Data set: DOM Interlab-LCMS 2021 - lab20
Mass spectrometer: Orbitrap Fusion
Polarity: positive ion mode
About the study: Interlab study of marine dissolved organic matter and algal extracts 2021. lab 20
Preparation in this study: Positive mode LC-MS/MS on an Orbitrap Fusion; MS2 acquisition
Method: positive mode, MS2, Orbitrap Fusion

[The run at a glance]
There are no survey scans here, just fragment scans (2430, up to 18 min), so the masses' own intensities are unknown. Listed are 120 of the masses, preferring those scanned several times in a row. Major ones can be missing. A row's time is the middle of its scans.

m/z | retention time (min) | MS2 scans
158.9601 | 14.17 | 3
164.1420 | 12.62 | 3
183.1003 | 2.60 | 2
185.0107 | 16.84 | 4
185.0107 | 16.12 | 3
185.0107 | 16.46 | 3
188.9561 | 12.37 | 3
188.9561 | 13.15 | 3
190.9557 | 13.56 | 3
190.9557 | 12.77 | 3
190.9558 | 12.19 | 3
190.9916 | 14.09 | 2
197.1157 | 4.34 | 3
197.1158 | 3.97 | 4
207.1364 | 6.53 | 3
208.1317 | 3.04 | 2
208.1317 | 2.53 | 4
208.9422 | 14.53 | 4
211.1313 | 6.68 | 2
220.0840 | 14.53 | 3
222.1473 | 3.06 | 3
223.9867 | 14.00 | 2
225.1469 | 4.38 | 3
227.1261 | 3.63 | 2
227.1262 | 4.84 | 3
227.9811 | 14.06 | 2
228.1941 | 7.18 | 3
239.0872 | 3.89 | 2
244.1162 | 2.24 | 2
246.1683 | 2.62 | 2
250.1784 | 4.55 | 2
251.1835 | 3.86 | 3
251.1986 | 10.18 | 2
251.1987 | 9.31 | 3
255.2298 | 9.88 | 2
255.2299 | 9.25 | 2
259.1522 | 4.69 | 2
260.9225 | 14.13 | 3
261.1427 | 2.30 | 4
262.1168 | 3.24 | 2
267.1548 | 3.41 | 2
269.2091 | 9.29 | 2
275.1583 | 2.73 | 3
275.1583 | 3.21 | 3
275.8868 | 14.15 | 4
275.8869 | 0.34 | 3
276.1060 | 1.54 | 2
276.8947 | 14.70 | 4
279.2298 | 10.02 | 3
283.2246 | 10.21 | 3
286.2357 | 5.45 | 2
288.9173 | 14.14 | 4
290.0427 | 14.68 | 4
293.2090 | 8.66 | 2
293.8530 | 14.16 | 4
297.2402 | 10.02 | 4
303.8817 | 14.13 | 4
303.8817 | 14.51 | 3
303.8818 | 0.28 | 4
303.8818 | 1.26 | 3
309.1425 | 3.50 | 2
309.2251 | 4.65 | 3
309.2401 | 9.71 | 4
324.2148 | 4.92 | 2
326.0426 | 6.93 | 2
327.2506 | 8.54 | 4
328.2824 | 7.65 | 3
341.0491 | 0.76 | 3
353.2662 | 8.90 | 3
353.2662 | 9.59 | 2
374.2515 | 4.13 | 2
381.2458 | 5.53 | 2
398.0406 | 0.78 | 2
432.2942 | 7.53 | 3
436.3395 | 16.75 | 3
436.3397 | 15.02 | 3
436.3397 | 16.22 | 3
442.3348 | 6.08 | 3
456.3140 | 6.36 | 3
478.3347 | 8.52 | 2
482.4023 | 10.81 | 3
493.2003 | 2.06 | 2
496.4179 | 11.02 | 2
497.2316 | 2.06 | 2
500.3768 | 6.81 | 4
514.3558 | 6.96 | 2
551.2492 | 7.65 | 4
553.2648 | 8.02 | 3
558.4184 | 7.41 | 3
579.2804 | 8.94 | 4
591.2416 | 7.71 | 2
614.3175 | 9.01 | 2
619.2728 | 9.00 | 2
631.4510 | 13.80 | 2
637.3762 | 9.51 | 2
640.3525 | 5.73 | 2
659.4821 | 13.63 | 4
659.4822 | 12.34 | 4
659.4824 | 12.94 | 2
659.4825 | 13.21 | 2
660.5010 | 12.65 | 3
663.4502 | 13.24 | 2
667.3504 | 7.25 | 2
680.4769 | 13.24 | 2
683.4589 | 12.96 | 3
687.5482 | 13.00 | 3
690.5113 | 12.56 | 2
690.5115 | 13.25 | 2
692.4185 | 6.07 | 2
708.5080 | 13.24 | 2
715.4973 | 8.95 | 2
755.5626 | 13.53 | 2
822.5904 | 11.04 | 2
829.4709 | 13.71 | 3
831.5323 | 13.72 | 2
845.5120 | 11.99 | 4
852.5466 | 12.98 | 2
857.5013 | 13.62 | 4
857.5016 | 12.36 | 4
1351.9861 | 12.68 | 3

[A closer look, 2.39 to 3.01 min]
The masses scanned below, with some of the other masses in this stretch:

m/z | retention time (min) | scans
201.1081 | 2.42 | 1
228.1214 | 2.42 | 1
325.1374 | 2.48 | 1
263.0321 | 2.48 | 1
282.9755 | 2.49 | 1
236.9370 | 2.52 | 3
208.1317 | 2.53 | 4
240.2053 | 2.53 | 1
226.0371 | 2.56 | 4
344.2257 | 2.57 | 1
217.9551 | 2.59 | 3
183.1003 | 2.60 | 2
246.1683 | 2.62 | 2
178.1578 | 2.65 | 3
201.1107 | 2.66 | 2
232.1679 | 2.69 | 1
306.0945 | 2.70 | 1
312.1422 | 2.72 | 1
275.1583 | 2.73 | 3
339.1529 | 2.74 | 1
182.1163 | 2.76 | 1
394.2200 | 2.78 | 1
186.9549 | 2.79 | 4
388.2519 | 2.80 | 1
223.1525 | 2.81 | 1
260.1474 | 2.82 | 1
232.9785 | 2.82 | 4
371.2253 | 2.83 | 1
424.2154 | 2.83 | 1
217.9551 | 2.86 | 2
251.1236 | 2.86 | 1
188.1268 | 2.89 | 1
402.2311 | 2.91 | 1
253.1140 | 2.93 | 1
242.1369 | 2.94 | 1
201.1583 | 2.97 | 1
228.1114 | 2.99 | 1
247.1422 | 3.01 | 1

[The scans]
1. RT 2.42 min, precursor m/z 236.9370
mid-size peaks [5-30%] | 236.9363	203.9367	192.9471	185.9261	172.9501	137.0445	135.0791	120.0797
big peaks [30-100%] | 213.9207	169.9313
Likely inorganic or metal-containing ion.

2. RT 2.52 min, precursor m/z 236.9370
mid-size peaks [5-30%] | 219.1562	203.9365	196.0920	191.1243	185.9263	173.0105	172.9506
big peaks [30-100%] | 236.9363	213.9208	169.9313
Likely inorganic or metal-containing ion.

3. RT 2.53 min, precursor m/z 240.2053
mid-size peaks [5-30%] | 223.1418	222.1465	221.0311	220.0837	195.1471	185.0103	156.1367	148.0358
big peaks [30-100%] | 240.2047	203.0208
Losses from the precursor: C2H7N to 195.1471. Low-mass fragments fit 156.1367 C9H18NO+.

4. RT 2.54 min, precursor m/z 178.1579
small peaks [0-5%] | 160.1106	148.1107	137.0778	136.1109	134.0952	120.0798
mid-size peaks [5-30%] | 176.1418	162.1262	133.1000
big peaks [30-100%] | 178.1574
Likely formula C12H19N ([M+H]+, ion C12H20N+). Likely class: Benzene and substituted derivatives.
Peak formulas, by exact mass:
  178.1574 C12H20N+ (precursor)
  162.1262 C11H16N+ loss of CH4
  148.1107 C10H14N+ loss of C2H6
  136.1109 C9H14N+ loss of C3H6
  134.0952 C9H12N+ loss of C3H8
  133.1000 C10H13+ loss of C2H7N
  120.0798 C8H10N+ loss of C4H10
Structure candidates for C12H19N [M+H]+, most likely first:
  2,6-Diisopropylaniline, CC(C)c1cccc(C(C)C)c1N: 0.31
  not listed: 0.69

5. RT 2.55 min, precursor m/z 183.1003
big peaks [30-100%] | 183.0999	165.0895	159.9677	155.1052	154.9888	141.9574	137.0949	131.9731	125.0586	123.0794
Likely formula C10H14O3 ([M+H]+, ion C10H15O3+).
Peak formulas, by exact mass:
  183.0999 C10H15O3+ (precursor)
  165.0895 C10H13O2+ loss of H2O
  155.1052 C9H15O2+ loss of CO
  137.0949 C9H13O+ loss of CH2O2
  125.0586 C7H9O2+ loss of C3H6O
  123.0794 C8H11O+ loss of C2H4O2

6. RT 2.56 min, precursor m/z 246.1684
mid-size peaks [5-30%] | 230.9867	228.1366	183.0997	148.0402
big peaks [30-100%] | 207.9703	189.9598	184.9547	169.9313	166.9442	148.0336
Tentative composition C12H24NO4+. This ion alone may not settle the call. Much of the strong signal is not assigned to this ion.

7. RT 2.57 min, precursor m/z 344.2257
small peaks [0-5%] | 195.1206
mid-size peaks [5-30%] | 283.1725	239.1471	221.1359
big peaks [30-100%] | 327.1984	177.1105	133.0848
Best structure, with high confidence: heptaethylene glycol, OCCOCCOCCOCCOCCOCCOCCO (C14H30O8, [M+NH4]+). Likely class: Organooxygen compounds.
Peak formulas, by exact mass:
  327.1984 C14H31O8+ loss of NH3
  283.1725 C12H27O7+ from *OCCOCCOCCOCCOCCOCCO
  239.1471 C10H23O6+ from *OCCOCCOCCOCCOCCO
  177.1105 C8H17O4+ from *CCOCCOCCOCCO
  133.0848 C6H13O3+ from *CCOCCOCCO
Structure candidates for C14H30O8 [M+NH4]+, most likely first:
  heptaethylene glycol, OCCOCCOCCOCCOCCOCCOCCO: 0.99
  not listed: 0.01

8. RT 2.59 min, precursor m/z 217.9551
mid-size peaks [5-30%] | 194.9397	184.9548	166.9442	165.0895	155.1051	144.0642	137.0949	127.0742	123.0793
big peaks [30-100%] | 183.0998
Likely inorganic or metal-containing ion. A better scan would help confirm this.

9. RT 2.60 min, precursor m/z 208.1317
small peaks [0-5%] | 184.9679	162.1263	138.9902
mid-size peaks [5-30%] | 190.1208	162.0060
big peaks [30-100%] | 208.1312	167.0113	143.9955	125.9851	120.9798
Composition C12H18NO2+; not identified further. A better scan would help confirm this. Much of the strong signal is not assigned to this ion.

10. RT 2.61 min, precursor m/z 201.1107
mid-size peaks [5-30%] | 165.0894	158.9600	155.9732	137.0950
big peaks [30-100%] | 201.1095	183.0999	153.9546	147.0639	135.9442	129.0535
Likely formula C10H16O4 ([M+H]+, ion C10H17O4+).
Peak formulas, by exact mass:
  201.1095 C10H17O4+ (precursor)
  183.0999 C10H15O3+ loss of H2O
  165.0894 C10H13O2+ loss of 2 H2O
  147.0639 C6H11O4+ loss of C4H6
  137.0950 C9H13O+ loss of CH2O2 + H2O
  129.0535 C6H9O3+ loss of C4H8O

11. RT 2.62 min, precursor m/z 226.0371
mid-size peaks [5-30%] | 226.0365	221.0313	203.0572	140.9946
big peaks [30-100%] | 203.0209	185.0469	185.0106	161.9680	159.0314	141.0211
Reads as calcium adduct ion (CaC8H12NO4+).

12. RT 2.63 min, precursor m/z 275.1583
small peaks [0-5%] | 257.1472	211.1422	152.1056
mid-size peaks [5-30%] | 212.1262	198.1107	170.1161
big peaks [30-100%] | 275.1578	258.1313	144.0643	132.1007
Likely formula C12H22N2O5 ([M+H]+, ion C12H23N2O5+). Likely class: Carboxylic acids and derivatives.
Peak formulas, by exact mass:
  275.1578 C12H23N2O5+ (precursor)
  258.1313 C12H20NO5+ loss of NH3
  257.1472 C12H21N2O4+ loss of H2O
  212.1262 C11H18NO3+ loss of CH5NO2
  198.1107 C10H16NO3+ loss of C2H7NO2
  170.1161 C9H16NO2+
  144.0643 C6H10NO3+
  132.1007 C6H14NO2+

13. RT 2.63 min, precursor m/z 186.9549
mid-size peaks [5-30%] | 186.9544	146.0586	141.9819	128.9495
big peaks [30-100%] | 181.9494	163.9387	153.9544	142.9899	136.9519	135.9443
Likely inorganic or metal-containing ion.

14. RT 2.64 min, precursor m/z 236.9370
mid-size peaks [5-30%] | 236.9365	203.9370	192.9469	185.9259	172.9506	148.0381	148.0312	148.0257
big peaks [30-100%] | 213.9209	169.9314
Likely inorganic or metal-containing ion.

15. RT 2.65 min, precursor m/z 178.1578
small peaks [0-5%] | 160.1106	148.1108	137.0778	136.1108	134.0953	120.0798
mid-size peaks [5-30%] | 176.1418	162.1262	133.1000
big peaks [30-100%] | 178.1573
Likely formula C12H19N ([M+H]+, ion C12H20N+). Likely class: Benzene and substituted derivatives.
Peak formulas, by exact mass:
  178.1573 C12H20N+ (precursor)
  162.1262 C11H16N+ loss of CH4
  148.1108 C10H14N+ loss of C2H6
  136.1108 C9H14N+ loss of C3H6
  134.0953 C9H12N+ loss of C3H8
  133.1000 C10H13+ loss of C2H7N
  120.0798 C8H10N+ loss of C4H10
Structure candidates for C12H19N [M+H]+, most likely first:
  2,6-Diisopropylaniline, CC(C)c1cccc(C(C)C)c1N: 0.31
  not listed: 0.69

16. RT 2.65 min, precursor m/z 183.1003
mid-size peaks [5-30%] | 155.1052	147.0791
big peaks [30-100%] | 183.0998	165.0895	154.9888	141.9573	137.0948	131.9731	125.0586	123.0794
Likely formula C10H14O3 ([M+H]+, ion C10H15O3+).
Peak formulas, by exact mass:
  183.0998 C10H15O3+ (precursor)
  165.0895 C10H13O2+ loss of H2O
  155.1052 C9H15O2+ loss of CO
  147.0791 C10H11O+ loss of 2 H2O
  137.0948 C9H13O+ loss of CH2O2
  125.0586 C7H9O2+ loss of C3H6O
  123.0794 C8H11O+ loss of C2H4O2

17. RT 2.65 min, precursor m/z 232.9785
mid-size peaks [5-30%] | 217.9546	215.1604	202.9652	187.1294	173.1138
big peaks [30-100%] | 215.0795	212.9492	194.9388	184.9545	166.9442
Likely inorganic or metal-containing ion.

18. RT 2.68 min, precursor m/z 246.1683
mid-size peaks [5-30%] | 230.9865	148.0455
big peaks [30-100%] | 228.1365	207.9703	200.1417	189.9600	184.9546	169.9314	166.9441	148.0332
Tentative composition C12H24NO4+. A better scan would help confirm this.

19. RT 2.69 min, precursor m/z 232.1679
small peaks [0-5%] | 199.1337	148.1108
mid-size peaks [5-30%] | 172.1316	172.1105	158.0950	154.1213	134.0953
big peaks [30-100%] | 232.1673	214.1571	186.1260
Composition C15H22NO+; not identified further.
Peak formulas, by exact mass:
  232.1673 C15H22NO+ (precursor)
  214.1571 C15H20N+ loss of H2O
  186.1260 C13H16N+ loss of C2H6O
  172.1105 C12H14N+ loss of C3H8O
  158.0950 C11H12N+ loss of C4H10O
  154.1213 C9H16NO+ loss of C6H6
  148.1108 C10H14N+ loss of C5H8O
  134.0953 C9H12N+ loss of C6H10O

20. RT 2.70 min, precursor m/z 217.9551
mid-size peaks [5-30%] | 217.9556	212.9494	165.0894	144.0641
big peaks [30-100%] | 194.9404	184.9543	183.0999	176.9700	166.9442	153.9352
Likely inorganic or metal-containing ion. A better scan would help confirm this.

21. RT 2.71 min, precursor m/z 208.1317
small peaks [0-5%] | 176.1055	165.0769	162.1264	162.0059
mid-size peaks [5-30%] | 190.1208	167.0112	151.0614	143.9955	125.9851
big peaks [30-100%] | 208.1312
Composition C12H18NO2+; not identified further.

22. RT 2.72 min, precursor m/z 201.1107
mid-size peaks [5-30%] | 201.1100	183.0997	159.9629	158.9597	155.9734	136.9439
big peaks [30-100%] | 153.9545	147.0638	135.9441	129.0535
Likely formula C10H16O4 ([M+H]+, ion C10H17O4+). Much of the strong signal is not assigned to this ion.

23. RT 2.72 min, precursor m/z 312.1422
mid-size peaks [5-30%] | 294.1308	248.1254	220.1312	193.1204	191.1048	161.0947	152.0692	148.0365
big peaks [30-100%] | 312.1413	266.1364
Level 3: C15H21NO6 | [M+H]+ | 3-Pyrrolidineacetic acid, 2-carboxy-4-[(1Z,3E,5R)-5-carboxy-1-methyl-1,3-hexadien-1-yl]-, (2S,3S,4S)- or isomer | CC(=CC=CC(C)C(=O)O)C1CNC(C(=O)O)C1CC(=O)O. Belongs to Organic acids and derivatives > Carboxylic acids and derivatives.
Peak formulas, by exact mass:
  312.1413 C15H22NO6+ (precursor)
  294.1308 C15H20NO5+ loss of H2O
  266.1364 C14H20NO4+ loss of CH2O2
  248.1254 C14H18NO3+ loss of CH2O2 + H2O
  220.1312 C13H18NO2+ loss of C2H4O4
  193.1204 C12H17O2+
  191.1048 C12H15O2+
  161.0947 C11H13O+
  152.0692 C8H10NO2+

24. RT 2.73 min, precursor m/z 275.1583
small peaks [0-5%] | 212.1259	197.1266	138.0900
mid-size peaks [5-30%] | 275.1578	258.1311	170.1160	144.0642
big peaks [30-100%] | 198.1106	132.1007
Likely formula C12H22N2O5 ([M+H]+, ion C12H23N2O5+). Likely class: Carboxylic acids and derivatives.
Peak formulas, by exact mass:
  275.1578 C12H23N2O5+ (precursor)
  258.1311 C12H20NO5+ loss of NH3
  198.1106 C10H16NO3+ loss of C2H7NO2
  170.1160 C9H16NO2+
  144.0642 C6H10NO3+
  132.1007 C6H14NO2+

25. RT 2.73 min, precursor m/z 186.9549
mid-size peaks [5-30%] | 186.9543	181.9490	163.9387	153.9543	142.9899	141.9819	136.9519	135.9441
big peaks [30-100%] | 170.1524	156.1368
Likely inorganic or metal-containing ion. A better scan would help confirm this.

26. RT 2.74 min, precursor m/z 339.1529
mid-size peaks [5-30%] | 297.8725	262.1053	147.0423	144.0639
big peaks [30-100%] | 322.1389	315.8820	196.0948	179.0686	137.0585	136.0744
Tentatively COC(=O)C(N)CCC(=O)NC(Cc1ccc(O)cc1)C(=O)OC (C16H22N2O6, [M+H]+). Likely class: Carboxylic acids and derivatives.
Peak formulas, by exact mass:
  262.1053 C14H16NO4+ loss of C2H7NO2
  196.0948 C10H14NO3+
  179.0686 C10H11O3+
  147.0423 C9H7O2+
  144.0639 C6H10NO3+
  137.0585 C8H9O2+
  136.0744 C8H10NO+
Structure candidates for C16H22N2O6 [M+H]+, most likely first:
  COC(=O)C(N)CCC(=O)NC(Cc1ccc(O)cc1)C(=O)OC: 0.69
  not listed: 0.31

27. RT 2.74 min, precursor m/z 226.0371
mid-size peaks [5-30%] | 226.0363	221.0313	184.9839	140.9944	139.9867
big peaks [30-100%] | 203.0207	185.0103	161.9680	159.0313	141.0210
Reads as calcium adduct ion (CaC8H12NO4+).

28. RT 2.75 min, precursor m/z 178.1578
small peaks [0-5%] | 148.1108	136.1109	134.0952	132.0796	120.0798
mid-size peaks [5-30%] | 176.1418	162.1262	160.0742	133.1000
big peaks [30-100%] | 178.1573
Likely formula C12H19N ([M+H]+, ion C12H20N+). Likely class: Benzene and substituted derivatives.
Peak formulas, by exact mass:
  178.1573 C12H20N+ (precursor)
  162.1262 C11H16N+ loss of CH4
  148.1108 C10H14N+ loss of C2H6
  136.1109 C9H14N+ loss of C3H6
  134.0952 C9H12N+ loss of C3H8
  133.1000 C10H13+ loss of C2H7N
  120.0798 C8H10N+ loss of C4H10
Structure candidates for C12H19N [M+H]+, most likely first:
  2,6-Diisopropylaniline, CC(C)c1cccc(C(C)C)c1N: 0.30
  not listed: 0.70

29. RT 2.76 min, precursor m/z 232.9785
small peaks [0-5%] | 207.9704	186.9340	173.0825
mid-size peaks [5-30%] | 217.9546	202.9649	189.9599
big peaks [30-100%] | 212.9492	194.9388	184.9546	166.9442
Likely inorganic or metal-containing ion.

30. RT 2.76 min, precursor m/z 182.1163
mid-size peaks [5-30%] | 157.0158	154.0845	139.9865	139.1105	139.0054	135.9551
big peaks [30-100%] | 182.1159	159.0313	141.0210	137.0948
Likely formula C10H15NO2 ([M+H]+, ion C10H16NO2+).

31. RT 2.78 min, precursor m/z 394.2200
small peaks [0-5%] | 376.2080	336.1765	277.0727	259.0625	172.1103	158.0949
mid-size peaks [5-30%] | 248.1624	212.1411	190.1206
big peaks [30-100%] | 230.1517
Composition C21H32NO6+; not identified further.
Peak formulas, by exact mass:
  248.1624 C15H22NO2+
  230.1517 C15H20NO+
  212.1411 C15H18N+
  190.1206 C12H16NO+

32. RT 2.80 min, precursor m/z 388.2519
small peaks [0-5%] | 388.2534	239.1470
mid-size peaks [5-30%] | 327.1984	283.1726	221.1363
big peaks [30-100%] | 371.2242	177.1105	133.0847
[M+NH4]+ of C16H34O9, probably Octaethylene glycol, OCCOCCOCCOCCOCCOCCOCCOCCO. Likely class: Organooxygen compounds.
Peak formulas, by exact mass:
  388.2534 C16H38NO9+ (precursor)
  371.2242 C16H35O9+ loss of NH3
  327.1984 C14H31O8+ from *OCCOCCOCCOCCOCCOCCOCCO
  283.1726 C12H27O7+ from *OCCOCCOCCOCCOCCOCCO
  177.1105 C8H17O4+ from *CCOCCOCCOCCO
  133.0847 C6H13O3+ from *CCOCCOCCO
Structure candidates for C16H34O9 [M+NH4]+, most likely first:
  Octaethylene glycol, OCCOCCOCCOCCOCCOCCOCCOCCO: 0.86
  not listed: 0.14

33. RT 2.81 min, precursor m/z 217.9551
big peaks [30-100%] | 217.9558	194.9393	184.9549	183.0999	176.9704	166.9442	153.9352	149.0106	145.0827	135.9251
Likely inorganic or metal-containing ion.

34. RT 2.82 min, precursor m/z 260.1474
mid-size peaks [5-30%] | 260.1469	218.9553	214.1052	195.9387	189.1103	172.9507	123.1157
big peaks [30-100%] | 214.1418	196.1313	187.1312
Likely formula C12H21NO5 ([M+H]+, ion C12H22NO5+).
Peak formulas, by exact mass:
  260.1469 C12H22NO5+ (precursor)
  214.1418 C11H20NO3+ loss of CH2O2
  214.1052 C10H16NO4+ loss of C2H6O
  196.1313 C11H18NO2+ loss of CH2O2 + H2O
  189.1103 C9H17O4+ loss of C3H5NO
  187.1312 C10H19O3+ loss of C2H3NO2
  123.1157 C9H15+

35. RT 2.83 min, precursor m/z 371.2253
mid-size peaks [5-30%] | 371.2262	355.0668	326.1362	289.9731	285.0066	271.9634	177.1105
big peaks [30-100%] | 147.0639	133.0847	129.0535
Appears at about the same time as scan 32, and the two masses fit one molecule, C16H34O9, as [M+NH4]+ there and [M+H]+ here. Likely Octaethylene glycol, OCCOCCOCCOCCOCCOCCOCCOCCO or a close isomer (C16H34O9, [M+H]+). A better scan would help confirm this.
Peak formulas, by exact mass:
  371.2262 C16H35O9+ (precursor)
  177.1105 C8H17O4+
  147.0639 C6H11O4+
  133.0847 C6H13O3+
  129.0535 C6H9O3+
Structure candidates for C16H34O9 [M+H]+, most likely first:
  Octaethylene glycol, OCCOCCOCCOCCOCCOCCOCCOCCO: 0.48
  not listed: 0.52

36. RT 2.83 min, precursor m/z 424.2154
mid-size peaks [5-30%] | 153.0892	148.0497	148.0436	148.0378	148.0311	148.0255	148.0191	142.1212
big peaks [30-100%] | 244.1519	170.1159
Likely formula C18H33NO10 ([M+H]+, ion C18H34NO10+). Likely class: Fatty Acyls.
Peak formulas, by exact mass:
  244.1519 C12H22NO4+
  170.1159 C9H16NO2+
  153.0892 C9H13O2+
  148.0378 C8H6NO2+
  142.1212 C8H16NO+

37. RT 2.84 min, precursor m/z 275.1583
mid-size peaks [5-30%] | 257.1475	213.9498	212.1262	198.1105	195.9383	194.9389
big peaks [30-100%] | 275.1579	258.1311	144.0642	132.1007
Likely formula C12H22N2O5 ([M+H]+, ion C12H23N2O5+).
Peak formulas, by exact mass:
  275.1579 C12H23N2O5+ (precursor)
  258.1311 C12H20NO5+ loss of NH3
  257.1475 C12H21N2O4+ loss of H2O
  212.1262 C11H18NO3+ loss of CH5NO2
  198.1105 C10H16NO3+ loss of C2H7NO2
  144.0642 C6H10NO3+
  132.1007 C6H14NO2+

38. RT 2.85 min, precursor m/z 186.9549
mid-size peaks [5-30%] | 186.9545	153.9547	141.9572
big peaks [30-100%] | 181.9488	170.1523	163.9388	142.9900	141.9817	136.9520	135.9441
Likely inorganic or metal-containing ion.

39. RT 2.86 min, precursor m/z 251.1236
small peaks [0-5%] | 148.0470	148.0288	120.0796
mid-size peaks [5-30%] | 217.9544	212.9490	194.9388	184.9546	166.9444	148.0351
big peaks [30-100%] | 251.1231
Low-mass fragments fit 120.0796 C8H10N+. Commonly read as 120.0796 (phenylalanine immonium), though other structures fit.

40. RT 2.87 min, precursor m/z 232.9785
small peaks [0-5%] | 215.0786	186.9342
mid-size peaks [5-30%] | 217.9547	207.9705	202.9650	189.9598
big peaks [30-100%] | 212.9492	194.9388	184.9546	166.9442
Likely inorganic or metal-containing ion.

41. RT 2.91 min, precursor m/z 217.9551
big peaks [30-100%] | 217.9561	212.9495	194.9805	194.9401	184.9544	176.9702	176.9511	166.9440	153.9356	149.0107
Likely inorganic or metal-containing ion.

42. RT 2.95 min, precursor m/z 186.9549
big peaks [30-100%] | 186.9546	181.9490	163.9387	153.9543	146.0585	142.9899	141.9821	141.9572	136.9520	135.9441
Likely inorganic or metal-containing ion.

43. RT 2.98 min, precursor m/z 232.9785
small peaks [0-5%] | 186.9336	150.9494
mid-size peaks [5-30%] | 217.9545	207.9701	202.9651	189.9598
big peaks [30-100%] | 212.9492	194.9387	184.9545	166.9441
Likely inorganic or metal-containing ion.

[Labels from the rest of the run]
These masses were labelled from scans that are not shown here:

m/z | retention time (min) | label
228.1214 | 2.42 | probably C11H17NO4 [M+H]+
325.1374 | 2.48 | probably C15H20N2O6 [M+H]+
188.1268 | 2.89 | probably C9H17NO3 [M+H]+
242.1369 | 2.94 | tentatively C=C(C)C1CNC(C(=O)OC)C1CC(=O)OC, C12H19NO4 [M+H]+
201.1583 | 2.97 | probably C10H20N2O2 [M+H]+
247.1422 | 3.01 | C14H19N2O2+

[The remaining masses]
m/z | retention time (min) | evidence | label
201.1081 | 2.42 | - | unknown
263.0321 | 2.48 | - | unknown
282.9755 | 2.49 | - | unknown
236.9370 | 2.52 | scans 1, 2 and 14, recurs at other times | probably an inorganic or metal-containing ion (perhaps background, or a peak's tail)
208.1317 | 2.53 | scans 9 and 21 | probably C12H18NO2+ (the spectrum may be mixed)
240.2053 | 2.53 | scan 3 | unknown
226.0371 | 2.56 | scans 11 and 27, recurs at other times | probably a calcium adduct ion (perhaps background, or a peak's tail)
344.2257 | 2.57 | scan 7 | heptaethylene glycol, C14H30O8 [M+NH4]+, usually a lab contaminant
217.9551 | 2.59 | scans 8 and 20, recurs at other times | probably an inorganic or metal-containing ion (perhaps background, or a peak's tail)
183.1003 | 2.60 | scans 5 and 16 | probably C10H14O3 [M+H]+
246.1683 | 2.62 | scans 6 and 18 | tentatively C12H24NO4+ (the spectrum may be mixed)
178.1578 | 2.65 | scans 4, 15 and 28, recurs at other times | probably C12H19N [M+H]+ (perhaps background, or a peak's tail)
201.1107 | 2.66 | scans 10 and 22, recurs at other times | probably C10H16O4 [M+H]+ (perhaps background, or a peak's tail)
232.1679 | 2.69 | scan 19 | C15H22NO+
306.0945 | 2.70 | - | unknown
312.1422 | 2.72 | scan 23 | tentatively 3-Pyrrolidineacetic acid, 2-carboxy-4-[(1Z,3E,5R)-5-carboxy-1-methyl-1,3-hexadien-1-yl]-, (2S,3S,4S)- or an isomer, C15H21NO6 [M+H]+
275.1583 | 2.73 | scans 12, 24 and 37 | probably C12H22N2O5 [M+H]+
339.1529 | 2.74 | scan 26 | tentatively COC(=O)C(N)CCC(=O)NC(Cc1ccc(O)cc1)C(=O)OC, C16H22N2O6 [M+H]+
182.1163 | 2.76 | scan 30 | probably C10H15NO2 [M+H]+
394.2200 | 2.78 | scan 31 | C21H32NO6+
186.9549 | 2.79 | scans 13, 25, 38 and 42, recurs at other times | probably an inorganic or metal-containing ion (perhaps background, or a peak's tail)
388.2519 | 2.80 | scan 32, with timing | probably [M+NH4]+ of the molecule that gives 371.2253 (likely Octaethylene glycol or an isomer), usually a lab contaminant
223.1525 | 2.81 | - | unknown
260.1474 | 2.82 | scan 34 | probably C12H21NO5 [M+H]+
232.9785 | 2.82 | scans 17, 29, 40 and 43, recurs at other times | probably an inorganic or metal-containing ion (perhaps background, or a peak's tail)
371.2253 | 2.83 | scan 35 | likely Octaethylene glycol or an isomer, C16H34O9 [M+H]+, usually a lab contaminant
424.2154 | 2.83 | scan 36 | probably C18H33NO10 [M+H]+
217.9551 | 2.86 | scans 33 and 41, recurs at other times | probably an inorganic or metal-containing ion (perhaps background, or a peak's tail)
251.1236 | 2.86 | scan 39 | unknown
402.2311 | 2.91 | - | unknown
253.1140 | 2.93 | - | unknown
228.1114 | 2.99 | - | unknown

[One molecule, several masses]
- At 2.83 min, 2 masses probably come from one molecule, likely Octaethylene glycol or an isomer (C16H34O9), usually a lab contaminant: 371.2253 [M+H]+ and 388.2519 [M+NH4]+.